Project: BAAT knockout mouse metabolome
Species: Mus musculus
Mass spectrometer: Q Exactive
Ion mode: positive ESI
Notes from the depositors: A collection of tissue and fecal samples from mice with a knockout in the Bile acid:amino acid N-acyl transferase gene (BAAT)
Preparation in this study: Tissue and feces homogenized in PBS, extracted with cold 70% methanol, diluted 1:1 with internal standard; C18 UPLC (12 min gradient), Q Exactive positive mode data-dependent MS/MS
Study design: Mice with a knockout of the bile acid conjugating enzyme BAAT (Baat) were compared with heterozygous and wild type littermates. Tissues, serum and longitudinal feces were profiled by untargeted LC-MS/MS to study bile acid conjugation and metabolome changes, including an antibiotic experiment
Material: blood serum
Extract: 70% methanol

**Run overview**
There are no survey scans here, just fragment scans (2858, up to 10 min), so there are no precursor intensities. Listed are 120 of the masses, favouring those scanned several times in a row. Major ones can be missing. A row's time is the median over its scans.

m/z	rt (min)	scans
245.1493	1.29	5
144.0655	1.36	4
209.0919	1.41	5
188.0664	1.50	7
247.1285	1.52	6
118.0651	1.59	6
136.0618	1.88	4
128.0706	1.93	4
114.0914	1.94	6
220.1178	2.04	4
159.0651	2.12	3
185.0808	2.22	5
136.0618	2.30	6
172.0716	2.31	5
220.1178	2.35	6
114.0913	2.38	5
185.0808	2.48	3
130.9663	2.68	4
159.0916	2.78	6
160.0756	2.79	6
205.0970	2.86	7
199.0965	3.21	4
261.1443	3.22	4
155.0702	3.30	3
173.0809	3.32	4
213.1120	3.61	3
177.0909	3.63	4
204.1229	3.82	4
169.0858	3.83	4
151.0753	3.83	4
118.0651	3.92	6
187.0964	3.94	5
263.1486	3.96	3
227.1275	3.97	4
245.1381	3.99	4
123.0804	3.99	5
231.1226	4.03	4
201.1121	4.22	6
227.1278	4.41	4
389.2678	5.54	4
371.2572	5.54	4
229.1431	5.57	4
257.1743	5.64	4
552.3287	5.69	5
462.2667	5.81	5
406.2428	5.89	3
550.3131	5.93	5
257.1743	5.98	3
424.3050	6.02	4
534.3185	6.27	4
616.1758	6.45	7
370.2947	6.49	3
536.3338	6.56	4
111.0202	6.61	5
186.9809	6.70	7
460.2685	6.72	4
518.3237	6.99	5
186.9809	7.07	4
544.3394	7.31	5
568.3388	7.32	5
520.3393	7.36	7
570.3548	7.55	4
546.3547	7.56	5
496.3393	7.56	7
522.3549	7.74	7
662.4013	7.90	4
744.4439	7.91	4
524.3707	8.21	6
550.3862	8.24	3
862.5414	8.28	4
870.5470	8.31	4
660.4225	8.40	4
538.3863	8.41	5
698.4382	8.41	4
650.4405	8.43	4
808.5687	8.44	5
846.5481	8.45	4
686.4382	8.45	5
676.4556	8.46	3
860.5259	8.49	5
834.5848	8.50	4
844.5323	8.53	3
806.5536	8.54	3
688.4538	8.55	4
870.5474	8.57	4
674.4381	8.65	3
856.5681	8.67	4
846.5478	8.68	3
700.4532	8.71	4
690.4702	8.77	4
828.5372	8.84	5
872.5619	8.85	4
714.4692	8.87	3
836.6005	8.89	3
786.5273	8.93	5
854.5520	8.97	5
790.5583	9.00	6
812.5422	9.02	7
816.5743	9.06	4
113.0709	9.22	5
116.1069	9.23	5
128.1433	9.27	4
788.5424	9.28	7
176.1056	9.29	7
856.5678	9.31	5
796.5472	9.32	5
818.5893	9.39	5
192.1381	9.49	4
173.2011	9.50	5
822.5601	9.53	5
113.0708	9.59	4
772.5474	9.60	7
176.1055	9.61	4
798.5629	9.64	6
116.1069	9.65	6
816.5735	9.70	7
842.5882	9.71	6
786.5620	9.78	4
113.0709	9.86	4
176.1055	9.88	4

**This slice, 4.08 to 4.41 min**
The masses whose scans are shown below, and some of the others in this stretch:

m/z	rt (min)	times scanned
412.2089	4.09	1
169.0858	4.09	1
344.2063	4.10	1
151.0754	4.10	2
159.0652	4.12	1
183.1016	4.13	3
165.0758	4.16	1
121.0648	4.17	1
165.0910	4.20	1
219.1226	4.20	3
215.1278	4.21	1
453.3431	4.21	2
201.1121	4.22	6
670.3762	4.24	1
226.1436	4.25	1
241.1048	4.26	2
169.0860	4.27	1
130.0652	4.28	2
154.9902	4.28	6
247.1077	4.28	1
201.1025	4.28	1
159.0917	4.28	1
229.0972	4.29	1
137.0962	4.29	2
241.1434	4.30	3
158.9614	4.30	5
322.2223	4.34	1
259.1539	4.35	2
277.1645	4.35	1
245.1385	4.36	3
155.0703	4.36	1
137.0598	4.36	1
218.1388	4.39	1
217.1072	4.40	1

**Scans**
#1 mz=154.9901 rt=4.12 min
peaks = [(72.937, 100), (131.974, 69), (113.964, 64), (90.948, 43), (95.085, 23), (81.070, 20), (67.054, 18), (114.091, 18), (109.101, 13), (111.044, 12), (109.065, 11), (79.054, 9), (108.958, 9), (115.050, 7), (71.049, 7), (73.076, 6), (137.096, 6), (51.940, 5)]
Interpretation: Reads as iron adduct ion (FeC4H7N2O+).

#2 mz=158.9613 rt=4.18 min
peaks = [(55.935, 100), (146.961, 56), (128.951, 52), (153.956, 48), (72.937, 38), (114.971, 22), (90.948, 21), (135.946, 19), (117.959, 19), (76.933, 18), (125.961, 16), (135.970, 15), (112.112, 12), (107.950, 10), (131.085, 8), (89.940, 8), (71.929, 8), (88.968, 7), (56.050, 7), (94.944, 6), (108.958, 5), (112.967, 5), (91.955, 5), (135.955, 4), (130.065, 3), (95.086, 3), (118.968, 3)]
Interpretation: Likely salt cluster ion.

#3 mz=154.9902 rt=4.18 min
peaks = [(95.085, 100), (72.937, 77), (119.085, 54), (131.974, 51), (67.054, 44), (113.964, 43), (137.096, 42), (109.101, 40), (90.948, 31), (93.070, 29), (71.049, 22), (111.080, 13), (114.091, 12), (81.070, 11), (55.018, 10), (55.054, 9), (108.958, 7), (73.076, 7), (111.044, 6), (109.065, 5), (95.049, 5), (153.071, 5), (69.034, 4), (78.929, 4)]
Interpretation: Reads as iron adduct ion (FeC4H7N2O+). This scan alone may not settle the call.

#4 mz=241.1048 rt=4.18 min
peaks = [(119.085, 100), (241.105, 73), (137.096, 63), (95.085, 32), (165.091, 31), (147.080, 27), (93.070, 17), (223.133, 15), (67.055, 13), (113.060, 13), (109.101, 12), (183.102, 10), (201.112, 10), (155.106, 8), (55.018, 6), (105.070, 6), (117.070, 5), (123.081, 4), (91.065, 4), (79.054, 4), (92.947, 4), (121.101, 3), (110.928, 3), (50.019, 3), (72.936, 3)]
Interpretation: Tentative composition C10H18NaO5+.
Assigned peaks: 241.105: C10H18NaO5+ precursor; 201.112: C10H17O4+; 183.102: C10H15O3+; 165.091: C10H13O2+; 155.106: C9H15O2+; 147.080: C10H11O+; 137.096: C9H13O+; 123.081: C8H11O+; 119.085: C9H11+; 117.070: C9H9+; 113.060: C6H9O2+; 109.101: C8H13+; 105.070: C8H9+; 95.085: C7H11+; 93.070: C7H9+; 67.055: C5H7+; 55.018: C3H3O+

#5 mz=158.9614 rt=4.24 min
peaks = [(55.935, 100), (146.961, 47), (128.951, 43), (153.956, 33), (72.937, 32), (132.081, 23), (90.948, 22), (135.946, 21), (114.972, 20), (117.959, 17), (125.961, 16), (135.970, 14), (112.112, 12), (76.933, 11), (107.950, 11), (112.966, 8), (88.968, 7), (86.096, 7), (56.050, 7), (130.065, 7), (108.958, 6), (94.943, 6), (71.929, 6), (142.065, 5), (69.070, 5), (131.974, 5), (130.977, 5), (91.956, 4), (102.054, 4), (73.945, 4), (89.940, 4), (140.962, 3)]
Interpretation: Likely salt cluster ion.

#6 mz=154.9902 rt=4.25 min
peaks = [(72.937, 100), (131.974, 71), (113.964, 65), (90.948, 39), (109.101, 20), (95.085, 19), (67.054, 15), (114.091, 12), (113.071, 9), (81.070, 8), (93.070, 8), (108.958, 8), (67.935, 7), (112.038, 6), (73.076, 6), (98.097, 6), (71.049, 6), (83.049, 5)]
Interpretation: Reads as iron adduct ion (FeC4H7N2O+).

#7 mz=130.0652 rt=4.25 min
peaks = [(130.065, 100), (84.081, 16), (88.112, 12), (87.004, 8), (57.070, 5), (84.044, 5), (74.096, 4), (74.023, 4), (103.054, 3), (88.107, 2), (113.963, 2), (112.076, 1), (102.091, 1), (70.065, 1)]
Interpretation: Composition C9H8N+; not identified further. This scan alone may not settle the call.

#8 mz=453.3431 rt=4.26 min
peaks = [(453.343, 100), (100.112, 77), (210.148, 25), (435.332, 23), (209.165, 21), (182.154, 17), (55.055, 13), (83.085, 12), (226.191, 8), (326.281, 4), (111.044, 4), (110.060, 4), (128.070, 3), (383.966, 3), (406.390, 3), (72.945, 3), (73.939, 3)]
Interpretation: [M+H]+ of C24H44N4O4; best candidate, uncertain: O=C1CCCCC(=O)NCCCCCCNC(=O)CCCCC(=O)NCCCCCCN1. Class: Lactams.
Assigned peaks: 453.343: C24H45N4O4+ precursor; 435.332: C24H43N4O3+; 326.281: C18H36N3O2+; 226.191: C12H24N3O+; 210.148: C12H20NO2+; 209.165: C12H21N2O+; 182.154: C11H20NO+; 128.070: C6H10NO2+; 111.044: C6H7O2+; 110.060: C6H8NO+; 100.112: C6H14N+; 83.085: C6H11+; 55.055: C4H7+
Candidates for C24H44N4O4 [M+H]+, with the chance of each: O=C1CCCCC(=O)NCCCCCCNC(=O)CCCCC(=O)NCCCCCCN1 (63%); O=C1CCCCCNC(=O)CCCCCNC(=O)CCCCCNC(=O)CCCCCN1 (3%); not listed (34%)

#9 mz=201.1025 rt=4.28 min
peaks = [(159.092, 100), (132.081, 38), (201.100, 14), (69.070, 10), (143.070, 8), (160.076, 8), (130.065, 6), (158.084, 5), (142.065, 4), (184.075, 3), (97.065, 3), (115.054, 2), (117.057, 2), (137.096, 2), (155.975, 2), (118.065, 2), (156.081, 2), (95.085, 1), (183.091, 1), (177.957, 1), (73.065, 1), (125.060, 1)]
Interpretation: Composition C12H13N2O+; not identified further. May be an in-source fragment.
Assigned peaks: 201.100: C12H13N2O+ precursor; 160.076: C10H10NO+; 159.092: C10H11N2+; 142.065: C10H8N+; 132.081: C9H10N+; 130.065: C9H8N+; 69.070: C5H9+

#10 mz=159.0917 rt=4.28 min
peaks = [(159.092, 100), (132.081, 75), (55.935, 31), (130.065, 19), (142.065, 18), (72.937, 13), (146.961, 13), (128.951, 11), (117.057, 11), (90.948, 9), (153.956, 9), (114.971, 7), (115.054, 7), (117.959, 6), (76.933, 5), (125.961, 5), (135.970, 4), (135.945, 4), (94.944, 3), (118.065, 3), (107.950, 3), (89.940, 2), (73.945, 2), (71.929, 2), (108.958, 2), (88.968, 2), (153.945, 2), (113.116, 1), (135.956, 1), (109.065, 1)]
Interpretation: Composition C10H11N2+; not identified further.
Assigned peaks: 159.092: C10H11N2+ precursor; 142.065: C10H8N+; 132.081: C9H10N+; 130.065: C9H8N+; 117.057: C8H7N+•; 115.054: C9H7+

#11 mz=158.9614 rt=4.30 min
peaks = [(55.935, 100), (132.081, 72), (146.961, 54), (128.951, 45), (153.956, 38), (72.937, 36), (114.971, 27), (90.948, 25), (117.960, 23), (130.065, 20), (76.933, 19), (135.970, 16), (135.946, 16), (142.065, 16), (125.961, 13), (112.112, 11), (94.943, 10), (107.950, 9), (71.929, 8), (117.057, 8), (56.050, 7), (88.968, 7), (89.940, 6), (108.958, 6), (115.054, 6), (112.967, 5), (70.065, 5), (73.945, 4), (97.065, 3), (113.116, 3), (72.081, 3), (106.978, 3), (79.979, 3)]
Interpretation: Likely salt cluster ion.

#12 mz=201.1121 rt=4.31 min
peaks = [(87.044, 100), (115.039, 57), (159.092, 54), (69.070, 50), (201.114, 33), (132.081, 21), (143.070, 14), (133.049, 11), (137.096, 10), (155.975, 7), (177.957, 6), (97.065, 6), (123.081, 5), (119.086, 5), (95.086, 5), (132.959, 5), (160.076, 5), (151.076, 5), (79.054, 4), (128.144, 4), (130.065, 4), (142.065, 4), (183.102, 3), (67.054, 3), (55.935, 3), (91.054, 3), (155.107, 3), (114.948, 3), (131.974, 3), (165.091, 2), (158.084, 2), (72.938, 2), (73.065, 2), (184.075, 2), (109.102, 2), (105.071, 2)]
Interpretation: Composition C10H17O4+; not identified further.
Assigned peaks: 201.114: C10H17O4+ precursor; 151.076: C9H11O2+; 143.070: C7H11O3+; 137.096: C9H13O+; 133.049: C5H9O4+; 123.081: C8H11O+; 119.086: C9H11+; 115.039: C5H7O3+; 97.065: C6H9O+; 95.086: C7H11+; 87.044: C4H7O2+; 79.054: C6H7+; 69.070: C5H9+
Candidates for C10H16O4 [M+H]+, with the chance of each: 1,7-dioxacyclododecane-2,6-dione, O=C1CCCC(=O)OCCCCCO1 (18%); 2,2-diethyl-1,3-dioxocane-4,8-dione, CCC1(CC)OC(=O)CCCC(=O)O1 (5%); not listed (77%)

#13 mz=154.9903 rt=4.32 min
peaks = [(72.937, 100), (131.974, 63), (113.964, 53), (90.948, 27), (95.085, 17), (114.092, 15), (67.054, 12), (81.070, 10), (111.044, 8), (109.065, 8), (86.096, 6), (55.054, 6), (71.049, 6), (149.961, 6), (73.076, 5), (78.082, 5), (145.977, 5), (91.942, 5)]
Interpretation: Reads as iron adduct ion (FeC4H7N2O+).

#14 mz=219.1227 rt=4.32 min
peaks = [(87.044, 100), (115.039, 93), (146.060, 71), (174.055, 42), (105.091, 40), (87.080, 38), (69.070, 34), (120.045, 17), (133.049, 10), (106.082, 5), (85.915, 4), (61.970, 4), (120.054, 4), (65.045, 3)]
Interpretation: [M+H]+ of C10H18O5; best candidate, uncertain: neopentyl glycol glutarate, CC(C)(CO)COC(=O)CCCC(=O)O. This scan alone may not settle the call.
Assigned peaks: 133.049: C5H9O4+; 115.039: C5H7O3+; 105.091: C5H13O2+; 87.080: C5H11O+; 87.044: C4H7O2+; 69.070: C5H9+
Candidates for C10H18O5 [M+H]+, with the chance of each: neopentyl glycol glutarate, CC(C)(CO)COC(=O)CCCC(=O)O (58%); 5-(5-hydroxypentoxy)-5-oxopentanoic acid, O=C(O)CCCC(=O)OCCCCCO (4%); not listed (38%)

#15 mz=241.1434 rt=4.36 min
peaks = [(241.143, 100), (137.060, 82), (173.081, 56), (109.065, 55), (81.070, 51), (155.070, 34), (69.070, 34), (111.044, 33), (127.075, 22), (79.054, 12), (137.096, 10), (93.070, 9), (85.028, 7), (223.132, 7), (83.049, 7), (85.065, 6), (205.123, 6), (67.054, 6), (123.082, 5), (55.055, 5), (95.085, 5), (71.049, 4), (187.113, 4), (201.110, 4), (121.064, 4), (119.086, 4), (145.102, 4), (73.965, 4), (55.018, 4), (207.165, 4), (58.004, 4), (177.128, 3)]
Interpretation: Composition C13H21O4+; not identified further.
Assigned peaks: 241.143: C13H21O4+ precursor; 223.132: C13H19O3+; 205.123: C13H17O2+; 177.128: C12H17O+; 173.081: C8H13O4+; 155.070: C8H11O3+; 145.102: C11H13+; 137.096: C9H13O+; 137.060: C8H9O2+; 127.075: C7H11O2+; 121.064: C8H9O+; 119.086: C9H11+; 111.044: C6H7O2+; 109.065: C7H9O+; 95.085: C7H11+; 93.070: C7H9+; 85.065: C5H9O+; 85.028: C4H5O2+; 83.049: C5H7O+; 81.070: C6H9+; 79.054: C6H7+; 71.049: C4H7O+; 69.070: C5H9+; 67.054: C5H7+; 55.055: C4H7+; 55.018: C3H3O+

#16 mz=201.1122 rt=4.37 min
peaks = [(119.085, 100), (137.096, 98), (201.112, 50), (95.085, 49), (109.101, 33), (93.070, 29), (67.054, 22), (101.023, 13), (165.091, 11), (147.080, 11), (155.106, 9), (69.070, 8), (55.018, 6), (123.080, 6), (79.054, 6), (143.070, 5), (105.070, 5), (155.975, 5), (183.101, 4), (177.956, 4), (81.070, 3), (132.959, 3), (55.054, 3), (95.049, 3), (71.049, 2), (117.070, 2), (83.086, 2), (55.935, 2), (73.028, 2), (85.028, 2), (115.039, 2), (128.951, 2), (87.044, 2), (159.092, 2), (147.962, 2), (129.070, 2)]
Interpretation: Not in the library, but it fragments like Azelaic acid (O=C(O)CCCCCCCC(=O)O) offset by +12.0000 = +C. Ion C10H17O4+, neutral C10H16O4. The formula is firmer than the structure.
Assigned peaks: 201.112: C10H17O4+ precursor; 183.101: C10H15O3+; 165.091: C10H13O2+; 155.106: C9H15O2+; 147.080: C10H11O+; 137.096: C9H13O+; 129.070: C10H9+; 123.080: C8H11O+; 119.085: C9H11+; 117.070: C9H9+; 109.101: C8H13+; 105.070: C8H9+; 95.085: C7H11+; 95.049: C6H7O+; 93.070: C7H9+; 87.044: C4H7O2+; 85.028: C4H5O2+; 83.086: C6H11+; 81.070: C6H9+; 79.054: C6H7+; 73.028: C3H5O2+; 71.049: C4H7O+; 69.070: C5H9+; 67.054: C5H7+; 55.054: C4H7+; 55.018: C3H3O+

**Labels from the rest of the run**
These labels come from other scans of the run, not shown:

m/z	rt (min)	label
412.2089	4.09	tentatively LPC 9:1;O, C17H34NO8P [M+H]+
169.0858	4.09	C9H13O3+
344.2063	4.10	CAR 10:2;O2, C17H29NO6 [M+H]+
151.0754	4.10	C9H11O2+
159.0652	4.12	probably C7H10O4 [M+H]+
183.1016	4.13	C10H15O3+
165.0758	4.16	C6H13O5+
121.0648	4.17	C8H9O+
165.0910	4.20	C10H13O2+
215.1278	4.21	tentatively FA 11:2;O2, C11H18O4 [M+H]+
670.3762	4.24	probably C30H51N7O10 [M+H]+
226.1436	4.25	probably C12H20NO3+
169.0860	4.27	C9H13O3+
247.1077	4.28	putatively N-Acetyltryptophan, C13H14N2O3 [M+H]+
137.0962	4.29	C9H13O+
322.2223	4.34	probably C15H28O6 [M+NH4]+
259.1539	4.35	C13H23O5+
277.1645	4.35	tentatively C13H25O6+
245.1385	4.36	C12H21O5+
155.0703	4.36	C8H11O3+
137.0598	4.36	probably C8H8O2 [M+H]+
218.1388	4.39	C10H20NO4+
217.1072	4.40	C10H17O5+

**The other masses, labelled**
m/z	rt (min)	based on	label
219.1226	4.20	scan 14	tentatively neopentyl glycol glutarate, C10H18O5 [M+H]+
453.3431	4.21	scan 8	tentatively O=C1CCCCC(=O)NCCCCCCNC(=O)CCCCC(=O)NCCCCCCN1, C24H44N4O4 [M+H]+, usually a lab contaminant
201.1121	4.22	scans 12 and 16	C10H17O4+
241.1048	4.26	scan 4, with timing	probably [M+Na]+ of the molecule that gives 219.1226 (tentatively neopentyl glycol glutarate)
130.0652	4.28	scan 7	probably C9H8N+
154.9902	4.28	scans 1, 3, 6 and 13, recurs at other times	probably an iron adduct ion (perhaps background, or a peak's tail)
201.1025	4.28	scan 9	C12H13N2O+
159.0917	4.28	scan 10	C10H11N2+
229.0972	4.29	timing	probably [M+H-H2O]+ of the molecule that gives 247.1077 (putatively N-Acetyltryptophan)
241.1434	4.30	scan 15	C13H21O4+
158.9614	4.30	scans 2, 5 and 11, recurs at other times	probably a salt cluster ion (perhaps background, or a peak's tail)

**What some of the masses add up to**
- At 4.20 min, 2 masses probably come from one molecule, tentatively neopentyl glycol glutarate (C10H18O5): 219.1226 [M+H]+ and 241.1048 [M+Na]+.
- At 4.28 min, 2 masses probably come from one molecule, putatively N-Acetyltryptophan (C13H14N2O3): 247.1077 [M+H]+ and 229.0972 [M+H-H2O]+.